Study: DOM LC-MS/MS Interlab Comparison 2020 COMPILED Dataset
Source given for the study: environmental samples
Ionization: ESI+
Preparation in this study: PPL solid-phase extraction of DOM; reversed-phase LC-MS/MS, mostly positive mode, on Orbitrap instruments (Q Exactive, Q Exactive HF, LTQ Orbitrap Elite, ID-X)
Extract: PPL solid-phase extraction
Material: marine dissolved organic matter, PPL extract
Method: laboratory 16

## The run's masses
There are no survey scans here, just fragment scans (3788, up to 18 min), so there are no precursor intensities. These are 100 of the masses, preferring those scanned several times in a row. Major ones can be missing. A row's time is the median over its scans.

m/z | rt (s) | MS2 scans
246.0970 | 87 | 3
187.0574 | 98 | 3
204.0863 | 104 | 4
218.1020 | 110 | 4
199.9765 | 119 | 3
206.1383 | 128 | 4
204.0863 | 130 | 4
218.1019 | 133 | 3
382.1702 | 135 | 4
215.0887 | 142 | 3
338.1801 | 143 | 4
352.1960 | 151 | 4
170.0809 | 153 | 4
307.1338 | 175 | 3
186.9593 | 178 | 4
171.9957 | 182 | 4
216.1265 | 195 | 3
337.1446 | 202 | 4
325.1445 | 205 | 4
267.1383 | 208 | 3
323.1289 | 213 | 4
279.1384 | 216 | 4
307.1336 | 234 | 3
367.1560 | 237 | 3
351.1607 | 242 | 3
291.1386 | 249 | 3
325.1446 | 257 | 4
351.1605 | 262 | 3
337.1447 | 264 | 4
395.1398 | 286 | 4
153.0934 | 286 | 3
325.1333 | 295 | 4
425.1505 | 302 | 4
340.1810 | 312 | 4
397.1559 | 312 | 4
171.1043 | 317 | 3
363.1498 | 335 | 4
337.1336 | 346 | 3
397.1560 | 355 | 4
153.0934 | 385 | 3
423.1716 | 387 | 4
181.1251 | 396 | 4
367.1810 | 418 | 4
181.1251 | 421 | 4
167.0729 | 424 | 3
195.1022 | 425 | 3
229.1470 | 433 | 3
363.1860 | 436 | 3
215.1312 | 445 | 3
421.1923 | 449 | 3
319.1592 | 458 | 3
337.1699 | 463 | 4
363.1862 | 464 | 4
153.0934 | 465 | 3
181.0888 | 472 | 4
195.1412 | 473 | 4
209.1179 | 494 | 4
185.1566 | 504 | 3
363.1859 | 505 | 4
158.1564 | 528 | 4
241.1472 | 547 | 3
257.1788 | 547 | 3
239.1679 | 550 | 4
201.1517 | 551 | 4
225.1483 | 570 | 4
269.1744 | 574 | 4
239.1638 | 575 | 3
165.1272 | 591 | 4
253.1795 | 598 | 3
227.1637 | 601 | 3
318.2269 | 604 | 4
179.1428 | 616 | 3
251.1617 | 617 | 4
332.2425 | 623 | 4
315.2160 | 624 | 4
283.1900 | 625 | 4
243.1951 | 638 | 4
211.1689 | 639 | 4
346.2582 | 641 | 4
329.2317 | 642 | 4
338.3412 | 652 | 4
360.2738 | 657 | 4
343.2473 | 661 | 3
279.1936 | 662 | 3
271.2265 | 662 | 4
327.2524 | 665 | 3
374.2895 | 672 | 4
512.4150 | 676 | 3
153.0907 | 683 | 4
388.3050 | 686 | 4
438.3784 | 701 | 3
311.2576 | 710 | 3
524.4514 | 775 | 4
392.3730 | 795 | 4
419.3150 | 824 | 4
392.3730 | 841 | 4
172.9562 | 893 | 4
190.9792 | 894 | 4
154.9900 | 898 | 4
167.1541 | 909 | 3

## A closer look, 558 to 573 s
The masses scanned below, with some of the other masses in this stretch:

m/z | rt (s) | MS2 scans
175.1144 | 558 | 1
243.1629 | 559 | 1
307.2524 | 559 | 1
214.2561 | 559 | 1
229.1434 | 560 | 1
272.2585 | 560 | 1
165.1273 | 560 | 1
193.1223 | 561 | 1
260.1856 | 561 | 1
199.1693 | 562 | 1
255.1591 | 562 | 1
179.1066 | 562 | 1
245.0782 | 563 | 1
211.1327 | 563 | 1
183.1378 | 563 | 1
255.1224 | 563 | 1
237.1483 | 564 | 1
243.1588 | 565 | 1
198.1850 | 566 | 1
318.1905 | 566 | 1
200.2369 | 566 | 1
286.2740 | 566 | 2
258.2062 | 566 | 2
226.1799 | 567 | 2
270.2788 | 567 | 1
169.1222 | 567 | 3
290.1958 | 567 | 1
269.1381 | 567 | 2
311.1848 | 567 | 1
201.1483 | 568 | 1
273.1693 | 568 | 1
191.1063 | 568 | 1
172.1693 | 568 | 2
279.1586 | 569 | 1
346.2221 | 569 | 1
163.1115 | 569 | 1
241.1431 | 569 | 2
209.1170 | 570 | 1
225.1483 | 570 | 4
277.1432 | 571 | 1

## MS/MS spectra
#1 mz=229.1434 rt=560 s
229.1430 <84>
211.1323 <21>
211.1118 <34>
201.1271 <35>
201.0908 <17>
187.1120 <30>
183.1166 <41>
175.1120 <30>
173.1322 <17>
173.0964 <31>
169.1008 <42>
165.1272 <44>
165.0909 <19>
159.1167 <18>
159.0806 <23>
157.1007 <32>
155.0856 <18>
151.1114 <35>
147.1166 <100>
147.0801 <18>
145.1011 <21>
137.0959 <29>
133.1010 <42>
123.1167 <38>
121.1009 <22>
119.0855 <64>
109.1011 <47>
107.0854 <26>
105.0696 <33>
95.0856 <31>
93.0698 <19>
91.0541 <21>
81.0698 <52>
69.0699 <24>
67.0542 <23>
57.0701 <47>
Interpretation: Likely formula C12H20O4 ([M+H]+, ion C12H21O4+).
Peaks:
- 229.1430 = C12H21O4+ (precursor)
- 211.1323 = C12H19O3+ (H2O lost)
- 175.1120 = C12H15O+ (3 H2O lost)
- 165.1272 = C11H17O+ (CH2O2 + H2O lost)
- 165.0909 = C10H13O2+
- 159.0806 = C11H11O+
- 157.1007 = C12H13+
- 151.1114 = C10H15O+ (C2H6O3 lost)
- 147.1166 = C11H15+
- 147.0801 = C10H11O+
- 145.1011 = C11H13+
- 137.0959 = C9H13O+ (C3H8O3 lost)
- 133.1010 = C10H13+
- 123.1167 = C9H15+
- 121.1009 = C9H13+
- 119.0855 = C9H11+
- 109.1011 = C8H13+
- 107.0854 = C8H11+
- 105.0696 = C8H9+
- 95.0856 = C7H11+
- 93.0698 = C7H9+
- 91.0541 = C7H7+
- 81.0698 = C6H9+
- 69.0699 = C5H9+
- 67.0542 = C5H7+
- 57.0701 = C4H9+

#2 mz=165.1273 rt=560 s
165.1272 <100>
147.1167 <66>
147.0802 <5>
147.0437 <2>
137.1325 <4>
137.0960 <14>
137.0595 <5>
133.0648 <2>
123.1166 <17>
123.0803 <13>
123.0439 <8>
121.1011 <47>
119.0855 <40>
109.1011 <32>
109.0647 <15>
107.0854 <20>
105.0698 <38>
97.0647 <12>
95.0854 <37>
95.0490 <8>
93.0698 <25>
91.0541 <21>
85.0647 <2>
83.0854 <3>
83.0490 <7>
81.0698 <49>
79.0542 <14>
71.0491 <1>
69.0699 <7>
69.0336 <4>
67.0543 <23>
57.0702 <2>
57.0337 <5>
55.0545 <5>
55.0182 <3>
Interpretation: Composition C11H17O+; not identified further.
Peaks:
- 165.1272 = C11H17O+ (precursor)
- 147.1167 = C11H15+ (H2O lost)
- 137.1325 = C10H17+ (CO lost)
- 137.0960 = C9H13O+ (C2H4 lost)
- 123.1166 = C9H15+ (C2H2O lost)
- 123.0803 = C8H11O+ (C3H6 lost)
- 121.1011 = C9H13+ (C2H4O lost)
- 119.0855 = C9H11+ (C2H6O lost)
- 109.1011 = C8H13+ (C3H4O lost)
- 109.0647 = C7H9O+ (C4H8 lost)
- 107.0854 = C8H11+ (C3H6O lost)
- 105.0698 = C8H9+ (C3H8O lost)
- 97.0647 = C6H9O+ (C5H8 lost)
- 95.0854 = C7H11+ (C4H6O lost)
- 95.0490 = C6H7O+ (C5H10 lost)
- 93.0698 = C7H9+ (C4H8O lost)
- 91.0541 = C7H7+ (C4H10O lost)
- 83.0854 = C6H11+ (C5H6O lost)
- 83.0490 = C5H7O+ (C6H10 lost)
- 81.0698 = C6H9+ (C5H8O lost)
- 79.0542 = C6H7+ (C5H10O lost)
- 69.0699 = C5H9+ (C6H8O lost)
- 69.0336 = C4H5O+ (C7H12 lost)
- 67.0543 = C5H7+ (C6H10O lost)
- 57.0337 = C3H5O+
- 55.0545 = C4H7+
- 55.0182 = C3H3O+

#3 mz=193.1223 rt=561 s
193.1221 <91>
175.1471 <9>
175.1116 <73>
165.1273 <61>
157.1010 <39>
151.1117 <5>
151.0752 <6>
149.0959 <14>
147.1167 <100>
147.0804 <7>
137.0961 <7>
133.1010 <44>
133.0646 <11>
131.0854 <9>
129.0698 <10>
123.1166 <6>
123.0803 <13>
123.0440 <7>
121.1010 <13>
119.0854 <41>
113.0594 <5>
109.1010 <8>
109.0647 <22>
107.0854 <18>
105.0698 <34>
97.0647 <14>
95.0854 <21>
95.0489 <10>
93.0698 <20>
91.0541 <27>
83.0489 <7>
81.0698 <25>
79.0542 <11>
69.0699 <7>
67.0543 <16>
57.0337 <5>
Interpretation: Appears at about the same time as scan 1, and the two masses fit one molecule, C12H20O4, as [M+H]+ there and [M+H-2H2O]+ here. That would make the ion C12H17O2+.
Peaks:
- 193.1221 = C12H17O2+ (precursor)
- 175.1116 = C12H15O+ (H2O lost)
- 165.1273 = C11H17O+ (CO lost)
- 157.1010 = C12H13+ (2 H2O lost)
- 151.1117 = C10H15O+ (C2H2O lost)
- 151.0752 = C9H11O2+ (C3H6 lost)
- 149.0959 = C10H13O+ (C2H4O lost)
- 147.1167 = C11H15+ (CH2O2 lost)
- 147.0804 = C10H11O+ (C2H6O lost)
- 137.0961 = C9H13O+ (C3H4O lost)
- 133.1010 = C10H13+ (C2H4O2 lost)
- 133.0646 = C9H9O+ (C3H8O lost)
- 131.0854 = C10H11+ (C2H6O2 lost)
- 129.0698 = C10H9+
- 123.1166 = C9H15+ (C3H2O2 lost)
- 123.0803 = C8H11O+ (C4H6O lost)
- 123.0440 = C7H7O2+ (C5H10 lost)
- 121.1010 = C9H13+ (C3H4O2 lost)
- 119.0854 = C9H11+ (C3H6O2 lost)
- 113.0594 = C6H9O2+ (C6H8 lost)
- 109.1010 = C8H13+ (C4H4O2 lost)
- 109.0647 = C7H9O+ (C5H8O lost)
- 107.0854 = C8H11+ (C4H6O2 lost)
- 105.0698 = C8H9+ (C4H8O2 lost)
- 97.0647 = C6H9O+ (C6H8O lost)
- 95.0854 = C7H11+ (C5H6O2 lost)
- 95.0489 = C6H7O+ (C6H10O lost)
- 93.0698 = C7H9+
- 91.0541 = C7H7+
- 83.0489 = C5H7O+
- 81.0698 = C6H9+
- 79.0542 = C6H7+
- 69.0699 = C5H9+
- 67.0543 = C5H7+
- 57.0337 = C3H5O+

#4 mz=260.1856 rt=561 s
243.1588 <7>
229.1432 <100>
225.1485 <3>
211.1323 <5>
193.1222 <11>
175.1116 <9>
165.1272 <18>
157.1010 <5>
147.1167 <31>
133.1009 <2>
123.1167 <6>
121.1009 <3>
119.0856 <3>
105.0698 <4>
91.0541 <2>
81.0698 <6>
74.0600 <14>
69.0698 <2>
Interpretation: Likely formula C13H22O4 ([M+NH4]+, ion C13H26NO4+).
Peaks:
- 243.1588 = C13H23O4+ (NH3 lost)
- 229.1432 = C12H21O4+ (CH5N lost)
- 211.1323 = C12H19O3+
- 193.1222 = C12H17O2+
- 175.1116 = C12H15O+
- 165.1272 = C11H17O+
- 157.1010 = C12H13+
- 147.1167 = C11H15+
- 123.1167 = C9H15+
- 81.0698 = C6H9+

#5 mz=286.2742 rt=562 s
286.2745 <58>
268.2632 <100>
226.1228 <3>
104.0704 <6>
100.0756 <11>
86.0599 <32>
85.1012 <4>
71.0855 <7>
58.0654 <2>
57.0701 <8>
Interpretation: Likely formula C17H35NO2 ([M+H]+, ion C17H36NO2+).
Peaks:
- 286.2745 = C17H36NO2+ (precursor)
- 268.2632 = C17H34NO+ (H2O lost)
- 104.0704 = C4H10NO2+
- 100.0756 = C5H10NO+
- 86.0599 = C4H8NO+
- 85.1012 = C6H13+
- 71.0855 = C5H11+
- 57.0701 = C4H9+

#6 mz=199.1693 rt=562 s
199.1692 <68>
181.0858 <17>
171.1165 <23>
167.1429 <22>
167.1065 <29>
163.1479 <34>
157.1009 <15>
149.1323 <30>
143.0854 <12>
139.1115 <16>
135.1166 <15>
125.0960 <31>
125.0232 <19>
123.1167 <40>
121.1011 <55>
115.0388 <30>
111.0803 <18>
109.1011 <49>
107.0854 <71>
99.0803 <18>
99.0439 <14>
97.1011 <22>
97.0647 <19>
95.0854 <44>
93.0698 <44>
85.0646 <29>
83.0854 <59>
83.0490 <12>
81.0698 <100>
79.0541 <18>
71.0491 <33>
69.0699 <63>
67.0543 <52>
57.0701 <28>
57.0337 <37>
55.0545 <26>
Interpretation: Composition C12H23O2+; not identified further.
Peaks:
- 199.1692 = C12H23O2+ (precursor)
- 167.1429 = C11H19O+ (CH4O lost)
- 163.1479 = C12H19+ (2 H2O lost)
- 149.1323 = C11H17+
- 139.1115 = C9H15O+ (C3H8O lost)
- 135.1166 = C10H15+
- 125.0960 = C8H13O+ (C4H10O lost)
- 123.1167 = C9H15+ (C3H8O2 lost)
- 121.1011 = C9H13+
- 111.0803 = C7H11O+ (C5H12O lost)
- 109.1011 = C8H13+ (C4H10O2 lost)
- 107.0854 = C8H11+
- 99.0803 = C6H11O+
- 99.0439 = C5H7O2+
- 97.1011 = C7H13+
- 97.0647 = C6H9O+
- 95.0854 = C7H11+
- 93.0698 = C7H9+
- 85.0646 = C5H9O+
- 83.0854 = C6H11+
- 83.0490 = C5H7O+
- 81.0698 = C6H9+
- 79.0541 = C6H7+
- 71.0491 = C4H7O+
- 69.0699 = C5H9+
- 67.0543 = C5H7+
- 57.0701 = C4H9+
- 57.0337 = C3H5O+
- 55.0545 = C4H7+

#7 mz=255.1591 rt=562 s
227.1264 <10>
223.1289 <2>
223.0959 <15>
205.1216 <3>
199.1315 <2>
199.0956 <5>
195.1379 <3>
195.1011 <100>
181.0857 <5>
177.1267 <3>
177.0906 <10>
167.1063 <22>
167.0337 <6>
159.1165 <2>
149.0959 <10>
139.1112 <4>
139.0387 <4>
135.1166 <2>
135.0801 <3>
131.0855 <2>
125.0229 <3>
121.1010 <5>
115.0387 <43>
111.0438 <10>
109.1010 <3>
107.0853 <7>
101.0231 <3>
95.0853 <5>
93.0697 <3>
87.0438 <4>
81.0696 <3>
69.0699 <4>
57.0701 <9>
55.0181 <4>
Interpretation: Tentative composition C14H23O4+.
Peaks:
- 227.1264 = C12H19O4+ (C2H4 lost)
- 199.0956 = C10H15O4+ (C4H8 lost)
- 195.1011 = C11H15O3+ (C3H8O lost)
- 181.0857 = C10H13O3+ (C4H10O lost)
- 177.0906 = C11H13O2+
- 167.1063 = C10H15O2+ (C4H8O2 lost)
- 149.0959 = C10H13O+
- 139.0387 = C7H7O3+
- 121.1010 = C9H13+
- 115.0387 = C5H7O3+
- 111.0438 = C6H7O2+
- 107.0853 = C8H11+
- 95.0853 = C7H11+
- 87.0438 = C4H7O2+
- 69.0699 = C5H9+
- 57.0701 = C4H9+

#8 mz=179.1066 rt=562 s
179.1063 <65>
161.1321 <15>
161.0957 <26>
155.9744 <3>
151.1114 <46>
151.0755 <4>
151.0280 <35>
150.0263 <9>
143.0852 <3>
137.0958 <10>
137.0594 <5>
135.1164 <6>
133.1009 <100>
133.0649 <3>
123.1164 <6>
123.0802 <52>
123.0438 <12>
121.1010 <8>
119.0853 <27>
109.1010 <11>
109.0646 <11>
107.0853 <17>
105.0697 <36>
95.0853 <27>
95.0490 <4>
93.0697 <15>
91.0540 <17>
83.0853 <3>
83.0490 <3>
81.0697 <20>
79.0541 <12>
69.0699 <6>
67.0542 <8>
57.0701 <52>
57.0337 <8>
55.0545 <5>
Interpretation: Composition C11H15O2+; not identified further.
Peaks:
- 179.1063 = C11H15O2+ (precursor)
- 161.0957 = C11H13O+ (H2O lost)
- 151.1114 = C10H15O+ (CO lost)
- 137.0958 = C9H13O+ (C2H2O lost)
- 137.0594 = C8H9O2+ (C3H6 lost)
- 135.1164 = C10H15+ (CO2 lost)
- 133.1009 = C10H13+ (CH2O2 lost)
- 123.1164 = C9H15+ (C2O2 lost)
- 123.0802 = C8H11O+ (C3H4O lost)
- 123.0438 = C7H7O2+ (C4H8 lost)
- 121.1010 = C9H13+ (C2H2O2 lost)
- 119.0853 = C9H11+ (C2H4O2 lost)
- 109.1010 = C8H13+ (C3H2O2 lost)
- 109.0646 = C7H9O+ (C4H6O lost)
- 107.0853 = C8H11+ (C3H4O2 lost)
- 105.0697 = C8H9+ (C3H6O2 lost)
- 95.0853 = C7H11+ (C4H4O2 lost)
- 95.0490 = C6H7O+ (C5H8O lost)
- 93.0697 = C7H9+ (C4H6O2 lost)
- 91.0540 = C7H7+ (C4H8O2 lost)
- 81.0697 = C6H9+ (C5H6O2 lost)
- 79.0541 = C6H7+
- 69.0699 = C5H9+
- 67.0542 = C5H7+
- 57.0701 = C4H9+
- 57.0337 = C3H5O+
- 55.0545 = C4H7+

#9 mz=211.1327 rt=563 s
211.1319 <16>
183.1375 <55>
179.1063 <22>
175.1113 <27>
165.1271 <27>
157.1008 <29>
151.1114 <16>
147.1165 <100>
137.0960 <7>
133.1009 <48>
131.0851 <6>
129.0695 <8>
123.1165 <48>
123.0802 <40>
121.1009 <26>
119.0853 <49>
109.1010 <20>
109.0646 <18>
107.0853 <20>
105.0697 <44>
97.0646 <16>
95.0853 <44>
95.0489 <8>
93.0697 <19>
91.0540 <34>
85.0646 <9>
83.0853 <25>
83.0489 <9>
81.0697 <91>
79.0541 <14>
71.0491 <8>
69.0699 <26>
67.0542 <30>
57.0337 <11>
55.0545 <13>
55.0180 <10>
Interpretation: Appears at about the same time as scan 1, and the two masses fit one molecule, C12H20O4, as [M+H]+ there and [M+H-H2O]+ here. So this ion is probably C12H19O3+.
Peaks:
- 211.1319 = C12H19O3+ (precursor)
- 183.1375 = C11H19O2+ (CO lost)
- 179.1063 = C11H15O2+ (CH4O lost)
- 175.1113 = C12H15O+ (2 H2O lost)
- 165.1271 = C11H17O+ (CH2O2 lost)
- 157.1008 = C12H13+ (3 H2O lost)
- 151.1114 = C10H15O+ (C2H4O2 lost)
- 147.1165 = C11H15+ (CH2O2 + H2O lost)
- 137.0960 = C9H13O+ (C3H6O2 lost)
- 133.1009 = C10H13+ (C2H6O3 lost)
- 131.0851 = C10H11+
- 129.0695 = C10H9+
- 123.1165 = C9H15+ (C3H4O3 lost)
- 123.0802 = C8H11O+ (C4H8O2 lost)
- 121.1009 = C9H13+ (C3H6O3 lost)
- 119.0853 = C9H11+ (C3H8O3 lost)
- 109.1010 = C8H13+
- 109.0646 = C7H9O+
- 107.0853 = C8H11+
- 105.0697 = C8H9+
- 97.0646 = C6H9O+
- 95.0853 = C7H11+
- 95.0489 = C6H7O+
- 93.0697 = C7H9+
- 91.0540 = C7H7+
- 85.0646 = C5H9O+
- 83.0853 = C6H11+
- 83.0489 = C5H7O+
- 81.0697 = C6H9+
- 79.0541 = C6H7+
- 71.0491 = C4H7O+
- 69.0699 = C5H9+
- 67.0542 = C5H7+
- 57.0337 = C3H5O+
- 55.0545 = C4H7+
- 55.0180 = C3H3O+

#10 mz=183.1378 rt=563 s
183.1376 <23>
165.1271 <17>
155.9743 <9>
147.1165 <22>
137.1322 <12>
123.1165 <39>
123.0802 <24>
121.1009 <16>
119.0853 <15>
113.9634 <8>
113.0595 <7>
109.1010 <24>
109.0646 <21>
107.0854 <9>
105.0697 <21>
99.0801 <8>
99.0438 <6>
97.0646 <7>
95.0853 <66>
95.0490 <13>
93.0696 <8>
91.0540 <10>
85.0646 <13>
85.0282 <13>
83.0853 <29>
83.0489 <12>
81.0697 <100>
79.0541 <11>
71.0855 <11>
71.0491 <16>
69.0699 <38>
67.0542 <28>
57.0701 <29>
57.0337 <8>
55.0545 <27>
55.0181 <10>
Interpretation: Composition C11H19O2+; not identified further.
Peaks:
- 183.1376 = C11H19O2+ (precursor)
- 165.1271 = C11H17O+ (H2O lost)
- 147.1165 = C11H15+ (2 H2O lost)
- 137.1322 = C10H17+ (CH2O2 lost)
- 123.1165 = C9H15+ (C2H4O2 lost)
- 123.0802 = C8H11O+ (C3H8O lost)
- 121.1009 = C9H13+ (C2H6O2 lost)
- 119.0853 = C9H11+
- 113.0595 = C6H9O2+ (C5H10 lost)
- 109.1010 = C8H13+ (C3H6O2 lost)
- 109.0646 = C7H9O+ (C4H10O lost)
- 107.0854 = C8H11+ (C3H8O2 lost)
- 105.0697 = C8H9+
- 99.0801 = C6H11O+ (C5H8O lost)
- 99.0438 = C5H7O2+ (C6H12 lost)
- 97.0646 = C6H9O+ (C5H10O lost)
- 95.0853 = C7H11+ (C4H8O2 lost)
- 95.0490 = C6H7O+ (C5H12O lost)
- 93.0696 = C7H9+ (C4H10O2 lost)
- 91.0540 = C7H7+
- 85.0646 = C5H9O+ (C6H10O lost)
- 85.0282 = C4H5O2+ (C7H14 lost)
- 83.0853 = C6H11+
- 83.0489 = C5H7O+
- 81.0697 = C6H9+
- 79.0541 = C6H7+
- 71.0855 = C5H11+
- 71.0491 = C4H7O+
- 69.0699 = C5H9+
- 67.0542 = C5H7+
- 57.0701 = C4H9+
- 57.0337 = C3H5O+
- 55.0545 = C4H7+
- 55.0181 = C3H3O+

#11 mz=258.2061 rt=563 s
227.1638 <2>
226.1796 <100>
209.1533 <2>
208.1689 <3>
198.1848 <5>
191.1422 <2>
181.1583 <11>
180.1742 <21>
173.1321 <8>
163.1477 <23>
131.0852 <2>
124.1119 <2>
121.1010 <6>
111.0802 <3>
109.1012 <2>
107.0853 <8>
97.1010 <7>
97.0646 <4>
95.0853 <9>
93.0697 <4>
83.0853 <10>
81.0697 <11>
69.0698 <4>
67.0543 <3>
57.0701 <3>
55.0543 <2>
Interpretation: Composition C14H28NO3+; not identified further.
Peaks:
- 226.1796 = C13H24NO2+ (CH4O lost)
- 198.1848 = C12H24NO+ (C2H4O2 lost)
- 181.1583 = C12H21O+ (C2H7NO2 lost)
- 180.1742 = C12H22N+ (C2H6O3 lost)
- 173.1321 = C13H17+
- 163.1477 = C12H19+
- 121.1010 = C9H13+
- 107.0853 = C8H11+
- 97.1010 = C7H13+
- 95.0853 = C7H11+
- 83.0853 = C6H11+
- 81.0697 = C6H9+

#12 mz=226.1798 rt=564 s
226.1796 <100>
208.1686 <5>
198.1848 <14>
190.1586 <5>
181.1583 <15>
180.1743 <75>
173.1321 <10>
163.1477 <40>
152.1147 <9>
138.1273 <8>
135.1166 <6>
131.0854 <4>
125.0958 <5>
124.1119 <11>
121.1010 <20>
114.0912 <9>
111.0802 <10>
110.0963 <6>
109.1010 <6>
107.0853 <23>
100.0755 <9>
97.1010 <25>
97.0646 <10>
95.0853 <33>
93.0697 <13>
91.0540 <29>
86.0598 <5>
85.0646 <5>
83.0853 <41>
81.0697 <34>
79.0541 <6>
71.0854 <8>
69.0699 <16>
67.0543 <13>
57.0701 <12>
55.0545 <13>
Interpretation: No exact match. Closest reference: FA 13:1;O2 ([M+H-H2O]+ 227.1642), shifted by -0.9840 (+HN -O). (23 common, 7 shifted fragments) That gives C13H24NO2+. Probably O replaced by NH (such as acid to amide); the site is not known. The formula is firmer than the structure.
Peaks:
- 226.1796 = C13H24NO2+ (precursor)
- 181.1583 = C12H21O+ (CH3NO lost)
- 180.1743 = C12H22N+ (CH2O2 lost)
- 163.1477 = C12H19+ (CH5NO2 lost)
- 138.1273 = C9H16N+ (C4H8O2 lost)
- 135.1166 = C10H15+ (C3H9NO2 lost)
- 125.0958 = C8H13O+
- 124.1119 = C8H14N+
- 121.1010 = C9H13+
- 114.0912 = C6H12NO+
- 111.0802 = C7H11O+
- 110.0963 = C7H12N+
- 109.1010 = C8H13+
- 107.0853 = C8H11+
- 100.0755 = C5H10NO+
- 97.1010 = C7H13+
- 97.0646 = C6H9O+
- 95.0853 = C7H11+
- 93.0697 = C7H9+
- 85.0646 = C5H9O+
- 83.0853 = C6H11+
- 81.0697 = C6H9+
- 79.0541 = C6H7+
- 71.0854 = C5H11+
- 69.0699 = C5H9+
- 67.0543 = C5H7+
- 57.0701 = C4H9+
- 55.0545 = C4H7+

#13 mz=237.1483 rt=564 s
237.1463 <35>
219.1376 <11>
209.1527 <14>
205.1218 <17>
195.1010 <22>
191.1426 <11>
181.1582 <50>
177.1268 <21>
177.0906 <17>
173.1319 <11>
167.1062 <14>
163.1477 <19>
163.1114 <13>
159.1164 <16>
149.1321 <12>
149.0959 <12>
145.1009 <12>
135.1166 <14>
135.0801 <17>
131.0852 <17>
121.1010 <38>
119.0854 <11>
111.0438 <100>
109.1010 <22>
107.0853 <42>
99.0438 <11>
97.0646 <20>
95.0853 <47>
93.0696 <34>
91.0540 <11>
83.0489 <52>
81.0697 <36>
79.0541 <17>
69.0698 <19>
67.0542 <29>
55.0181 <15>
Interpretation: Composition C14H21O3+; not identified further.
Peaks:
- 237.1463 = C14H21O3+ (precursor)
- 219.1376 = C14H19O2+ (H2O lost)
- 209.1527 = C13H21O2+ (CO lost)
- 205.1218 = C13H17O2+ (CH4O lost)
- 195.1010 = C11H15O3+ (C3H6 lost)
- 191.1426 = C13H19O+ (CH2O2 lost)
- 181.1582 = C12H21O+ (C2O2 lost)
- 177.1268 = C12H17O+ (C2H4O2 lost)
- 177.0906 = C11H13O2+ (C3H8O lost)
- 173.1319 = C13H17+ (CH2O2 + H2O lost)
- 167.1062 = C10H15O2+ (C4H6O lost)
- 163.1477 = C12H19+ (C2H2O3 lost)
- 163.1114 = C11H15O+ (C3H6O2 lost)
- 159.1164 = C12H15+ (C2H6O3 lost)
- 149.1321 = C11H17+ (C3H4O3 lost)
- 149.0959 = C10H13O+ (C4H8O2 lost)
- 145.1009 = C11H13+ (C3H8O3 lost)
- 135.1166 = C10H15+
- 135.0801 = C9H11O+
- 131.0852 = C10H11+
- 121.1010 = C9H13+
- 119.0854 = C9H11+
- 111.0438 = C6H7O2+
- 109.1010 = C8H13+
- 107.0853 = C8H11+
- 99.0438 = C5H7O2+
- 97.0646 = C6H9O+
- 95.0853 = C7H11+
- 93.0696 = C7H9+
- 91.0540 = C7H7+
- 83.0489 = C5H7O+
- 81.0697 = C6H9+
- 79.0541 = C6H7+
- 69.0698 = C5H9+
- 67.0542 = C5H7+
- 55.0181 = C3H3O+

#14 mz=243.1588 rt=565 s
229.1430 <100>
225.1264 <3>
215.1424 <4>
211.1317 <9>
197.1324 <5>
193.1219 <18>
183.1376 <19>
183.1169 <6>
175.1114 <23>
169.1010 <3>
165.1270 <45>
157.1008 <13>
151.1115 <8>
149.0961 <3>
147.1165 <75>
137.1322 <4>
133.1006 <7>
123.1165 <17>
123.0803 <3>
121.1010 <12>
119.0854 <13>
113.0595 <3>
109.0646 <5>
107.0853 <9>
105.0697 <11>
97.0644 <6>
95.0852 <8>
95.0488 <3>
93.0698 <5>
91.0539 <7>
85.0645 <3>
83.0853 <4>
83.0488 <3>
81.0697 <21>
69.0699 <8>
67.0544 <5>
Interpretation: Comes out with scan 4, and together they fit one molecule, C13H22O4, as [M+NH4]+ there and [M+H]+ here. A weak lead: FA 12:2;O2 methyl ester, C13H22O4, [M+H]+.
Peaks:
- 229.1430 = C12H21O4+ (CH2 lost)
- 211.1317 = C12H19O3+ (CH4O lost)
- 193.1219 = C12H17O2+
- 183.1376 = C11H19O2+ (C2H4O2 lost)
- 175.1114 = C12H15O+
- 165.1270 = C11H17O+ (C2H6O3 lost)
- 157.1008 = C12H13+
- 151.1115 = C10H15O+ (C3H8O3 lost)
- 147.1165 = C11H15+
- 133.1006 = C10H13+
- 123.1165 = C9H15+
- 121.1010 = C9H13+
- 119.0854 = C9H11+
- 109.0646 = C7H9O+
- 107.0853 = C8H11+
- 105.0697 = C8H9+
- 97.0644 = C6H9O+
- 95.0852 = C7H11+
- 93.0698 = C7H9+
- 91.0539 = C7H7+
- 83.0853 = C6H11+
- 81.0697 = C6H9+
- 69.0699 = C5H9+
- 67.0544 = C5H7+

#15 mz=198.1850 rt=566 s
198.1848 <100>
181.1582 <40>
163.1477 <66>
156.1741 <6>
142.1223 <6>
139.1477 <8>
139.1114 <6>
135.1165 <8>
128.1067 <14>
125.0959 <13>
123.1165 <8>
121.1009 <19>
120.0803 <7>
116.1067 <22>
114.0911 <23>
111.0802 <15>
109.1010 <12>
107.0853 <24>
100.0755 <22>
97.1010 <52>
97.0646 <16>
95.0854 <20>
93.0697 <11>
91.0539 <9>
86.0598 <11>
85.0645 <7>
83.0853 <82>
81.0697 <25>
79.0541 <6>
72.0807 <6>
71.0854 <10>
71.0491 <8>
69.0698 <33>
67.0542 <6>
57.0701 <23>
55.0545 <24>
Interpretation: Composition C12H24NO+; not identified further.
Peaks:
- 198.1848 = C12H24NO+ (precursor)
- 181.1582 = C12H21O+ (NH3 lost)
- 163.1477 = C12H19+ (H2O + NH3 lost)
- 156.1741 = C10H22N+ (C2H2O lost)
- 142.1223 = C8H16NO+ (C4H8 lost)
- 139.1477 = C10H19+ (C2H5NO lost)
- 139.1114 = C9H15O+ (C3H9N lost)
- 135.1165 = C10H15+
- 128.1067 = C7H14NO+ (C5H10 lost)
- 125.0959 = C8H13O+ (C4H11N lost)
- 123.1165 = C9H15+ (C3H9NO lost)
- 121.1009 = C9H13+
- 116.1067 = C6H14NO+ (C6H10 lost)
- 114.0911 = C6H12NO+ (C6H12 lost)
- 111.0802 = C7H11O+ (C5H13N lost)
- 109.1010 = C8H13+ (C4H11NO lost)
- 107.0853 = C8H11+
- 100.0755 = C5H10NO+ (C7H14 lost)
- 97.1010 = C7H13+
- 97.0646 = C6H9O+
- 95.0854 = C7H11+
- 93.0697 = C7H9+
- 91.0539 = C7H7+
- 86.0598 = C4H8NO+
- 85.0645 = C5H9O+
- 83.0853 = C6H11+
- 81.0697 = C6H9+
- 79.0541 = C6H7+
- 72.0807 = C4H10N+
- 71.0854 = C5H11+
- 71.0491 = C4H7O+
- 69.0698 = C5H9+
- 67.0542 = C5H7+
- 57.0701 = C4H9+
- 55.0545 = C4H7+

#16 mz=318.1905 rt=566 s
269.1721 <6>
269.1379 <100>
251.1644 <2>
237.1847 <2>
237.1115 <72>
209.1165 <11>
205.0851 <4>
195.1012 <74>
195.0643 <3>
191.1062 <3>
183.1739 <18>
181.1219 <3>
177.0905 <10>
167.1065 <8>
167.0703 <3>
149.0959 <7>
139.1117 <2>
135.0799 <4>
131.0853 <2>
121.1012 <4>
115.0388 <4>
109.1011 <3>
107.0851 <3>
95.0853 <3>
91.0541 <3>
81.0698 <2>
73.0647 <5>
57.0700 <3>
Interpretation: Likely formula C15H24O6 ([M+NH4]+, ion C15H28NO6+).
Peaks:
- 269.1379 = C14H21O5+
- 237.1115 = C13H17O4+
- 209.1165 = C12H17O3+
- 205.0851 = C12H13O3+
- 183.1739 = C12H23O+
- 167.1065 = C10H15O2+
- 149.0959 = C10H13O+
- 115.0388 = C5H7O3+
- 73.0647 = C4H9O+

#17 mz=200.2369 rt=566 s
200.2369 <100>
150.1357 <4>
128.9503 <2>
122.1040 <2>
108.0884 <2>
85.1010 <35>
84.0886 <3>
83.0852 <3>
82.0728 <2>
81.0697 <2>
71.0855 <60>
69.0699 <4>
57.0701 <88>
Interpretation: Composition C13H30N+; not identified further.
Peaks:
- 200.2369 = C13H30N+ (precursor)
- 85.1010 = C6H13+
- 71.0855 = C5H11+
- 69.0699 = C5H9+
- 57.0701 = C4H9+

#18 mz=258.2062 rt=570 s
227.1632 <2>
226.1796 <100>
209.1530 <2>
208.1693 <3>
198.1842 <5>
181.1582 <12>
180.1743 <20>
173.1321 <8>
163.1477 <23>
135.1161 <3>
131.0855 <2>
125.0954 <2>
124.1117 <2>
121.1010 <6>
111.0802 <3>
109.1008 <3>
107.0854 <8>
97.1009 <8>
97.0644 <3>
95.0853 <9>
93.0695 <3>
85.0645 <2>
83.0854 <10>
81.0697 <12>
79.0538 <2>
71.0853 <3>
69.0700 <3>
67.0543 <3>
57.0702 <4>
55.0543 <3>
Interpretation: Composition C14H28NO3+; not identified further. Likely class: Fatty Acyls.
Peaks:
- 226.1796 = C13H24NO2+ (CH4O lost)
- 198.1842 = C12H24NO+ (C2H4O2 lost)
- 181.1582 = C12H21O+ (C2H7NO2 lost)
- 180.1743 = C12H22N+ (C2H6O3 lost)
- 173.1321 = C13H17+
- 163.1477 = C12H19+
- 121.1010 = C9H13+
- 107.0854 = C8H11+
- 97.1009 = C7H13+
- 95.0853 = C7H11+
- 83.0854 = C6H11+
- 81.0697 = C6H9+

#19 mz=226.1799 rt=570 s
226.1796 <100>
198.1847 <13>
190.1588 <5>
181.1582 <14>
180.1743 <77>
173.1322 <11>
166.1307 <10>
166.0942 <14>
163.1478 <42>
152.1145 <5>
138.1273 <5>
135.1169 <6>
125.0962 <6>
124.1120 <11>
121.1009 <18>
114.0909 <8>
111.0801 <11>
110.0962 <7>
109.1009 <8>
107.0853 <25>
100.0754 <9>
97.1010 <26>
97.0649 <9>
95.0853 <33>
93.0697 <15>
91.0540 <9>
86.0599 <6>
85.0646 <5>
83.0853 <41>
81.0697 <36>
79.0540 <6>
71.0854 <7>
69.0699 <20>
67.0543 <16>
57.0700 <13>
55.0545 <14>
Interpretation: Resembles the [M+H-H2O]+ spectrum of FA 13:1;O2 (m/z 227.1642); the precursor differs by +HN -O. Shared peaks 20, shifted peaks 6. That gives C13H24NO2+. Reads as O replaced by NH (such as acid to amide). Treat the relationship as a lead only.
Peaks:
- 226.1796 = C13H24NO2+ (precursor)
- 181.1582 = C12H21O+ (CH3NO lost)
- 180.1743 = C12H22N+ (CH2O2 lost)
- 163.1478 = C12H19+ (CH5NO2 lost)
- 138.1273 = C9H16N+ (C4H8O2 lost)
- 135.1169 = C10H15+ (C3H9NO2 lost)
- 125.0962 = C8H13O+
- 124.1120 = C8H14N+
- 121.1009 = C9H13+
- 114.0909 = C6H12NO+
- 111.0801 = C7H11O+
- 110.0962 = C7H12N+
- 109.1009 = C8H13+
- 107.0853 = C8H11+
- 100.0754 = C5H10NO+
- 97.1010 = C7H13+
- 97.0649 = C6H9O+
- 95.0853 = C7H11+
- 93.0697 = C7H9+
- 85.0646 = C5H9O+
- 83.0853 = C6H11+
- 81.0697 = C6H9+
- 79.0540 = C6H7+
- 71.0854 = C5H11+
- 69.0699 = C5H9+
- 67.0543 = C5H7+
- 57.0700 = C4H9+
- 55.0545 = C4H7+

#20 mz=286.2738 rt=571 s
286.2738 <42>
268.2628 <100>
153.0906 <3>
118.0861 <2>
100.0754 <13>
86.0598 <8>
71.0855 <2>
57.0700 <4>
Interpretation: Likely formula C17H35NO2 ([M+H]+, ion C17H36NO2+).
Peaks:
- 286.2738 = C17H36NO2+ (precursor)
- 268.2628 = C17H34NO+ (H2O lost)
- 100.0754 = C5H10NO+
- 86.0598 = C4H8NO+
- 57.0700 = C4H9+

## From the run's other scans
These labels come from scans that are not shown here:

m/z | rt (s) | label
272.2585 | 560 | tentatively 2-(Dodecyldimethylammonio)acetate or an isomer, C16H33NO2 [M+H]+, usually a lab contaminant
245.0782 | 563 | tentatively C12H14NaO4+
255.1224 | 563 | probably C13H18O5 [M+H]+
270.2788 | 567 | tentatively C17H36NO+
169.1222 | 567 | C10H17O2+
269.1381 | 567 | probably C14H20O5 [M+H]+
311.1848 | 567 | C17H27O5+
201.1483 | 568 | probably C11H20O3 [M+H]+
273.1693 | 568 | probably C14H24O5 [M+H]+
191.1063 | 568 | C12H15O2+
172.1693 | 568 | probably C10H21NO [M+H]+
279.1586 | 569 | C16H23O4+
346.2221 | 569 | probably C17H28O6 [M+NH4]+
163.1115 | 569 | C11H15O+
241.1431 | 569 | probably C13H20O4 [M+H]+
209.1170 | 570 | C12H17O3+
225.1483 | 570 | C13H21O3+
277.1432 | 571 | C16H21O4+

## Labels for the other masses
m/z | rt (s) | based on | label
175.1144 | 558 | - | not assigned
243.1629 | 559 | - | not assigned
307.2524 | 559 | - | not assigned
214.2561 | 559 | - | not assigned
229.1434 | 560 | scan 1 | probably C12H20O4 [M+H]+
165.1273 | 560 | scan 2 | C11H17O+
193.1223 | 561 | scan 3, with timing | probably [M+H-2H2O]+ of the molecule that gives 229.1434 (C12H20O4)
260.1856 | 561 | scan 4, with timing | probably [M+NH4]+ of the molecule that gives 243.1588 (tentatively FA 12:2;O2 methyl ester)
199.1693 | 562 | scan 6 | C12H23O2+
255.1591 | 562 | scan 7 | tentatively C14H23O4+
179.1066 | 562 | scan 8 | C11H15O2+
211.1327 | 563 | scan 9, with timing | probably [M+H-H2O]+ of the molecule that gives 229.1434 (C12H20O4)
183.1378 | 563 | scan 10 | C11H19O2+
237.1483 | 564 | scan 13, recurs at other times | C14H21O3+ (perhaps background, or a peak's tail)
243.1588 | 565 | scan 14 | tentatively FA 12:2;O2 methyl ester, C13H22O4 [M+H]+
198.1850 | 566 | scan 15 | C12H24NO+
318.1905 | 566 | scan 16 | probably C15H24O6 [M+NH4]+
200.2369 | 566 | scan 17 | C13H30N+
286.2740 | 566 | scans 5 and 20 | probably C17H35NO2 [M+H]+
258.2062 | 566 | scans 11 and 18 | C14H28NO3+
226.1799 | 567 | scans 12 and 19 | C13H24NO2+
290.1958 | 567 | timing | probably [M+NH4]+ of the molecule that gives 273.1693 (C14H24O5)

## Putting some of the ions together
- At 560 s, 3 masses probably come from one molecule, C12H20O4: 229.1434 [M+H]+, 211.1327 [M+H-H2O]+ and 193.1223 [M+H-2H2O]+.
- At 565 s, 2 masses probably come from one molecule, tentatively FA 12:2;O2 methyl ester (C13H22O4): 243.1588 [M+H]+ and 260.1856 [M+NH4]+.
- At 568 s, 2 masses probably come from one molecule, C14H24O5: 273.1693 [M+H]+ and 290.1958 [M+NH4]+.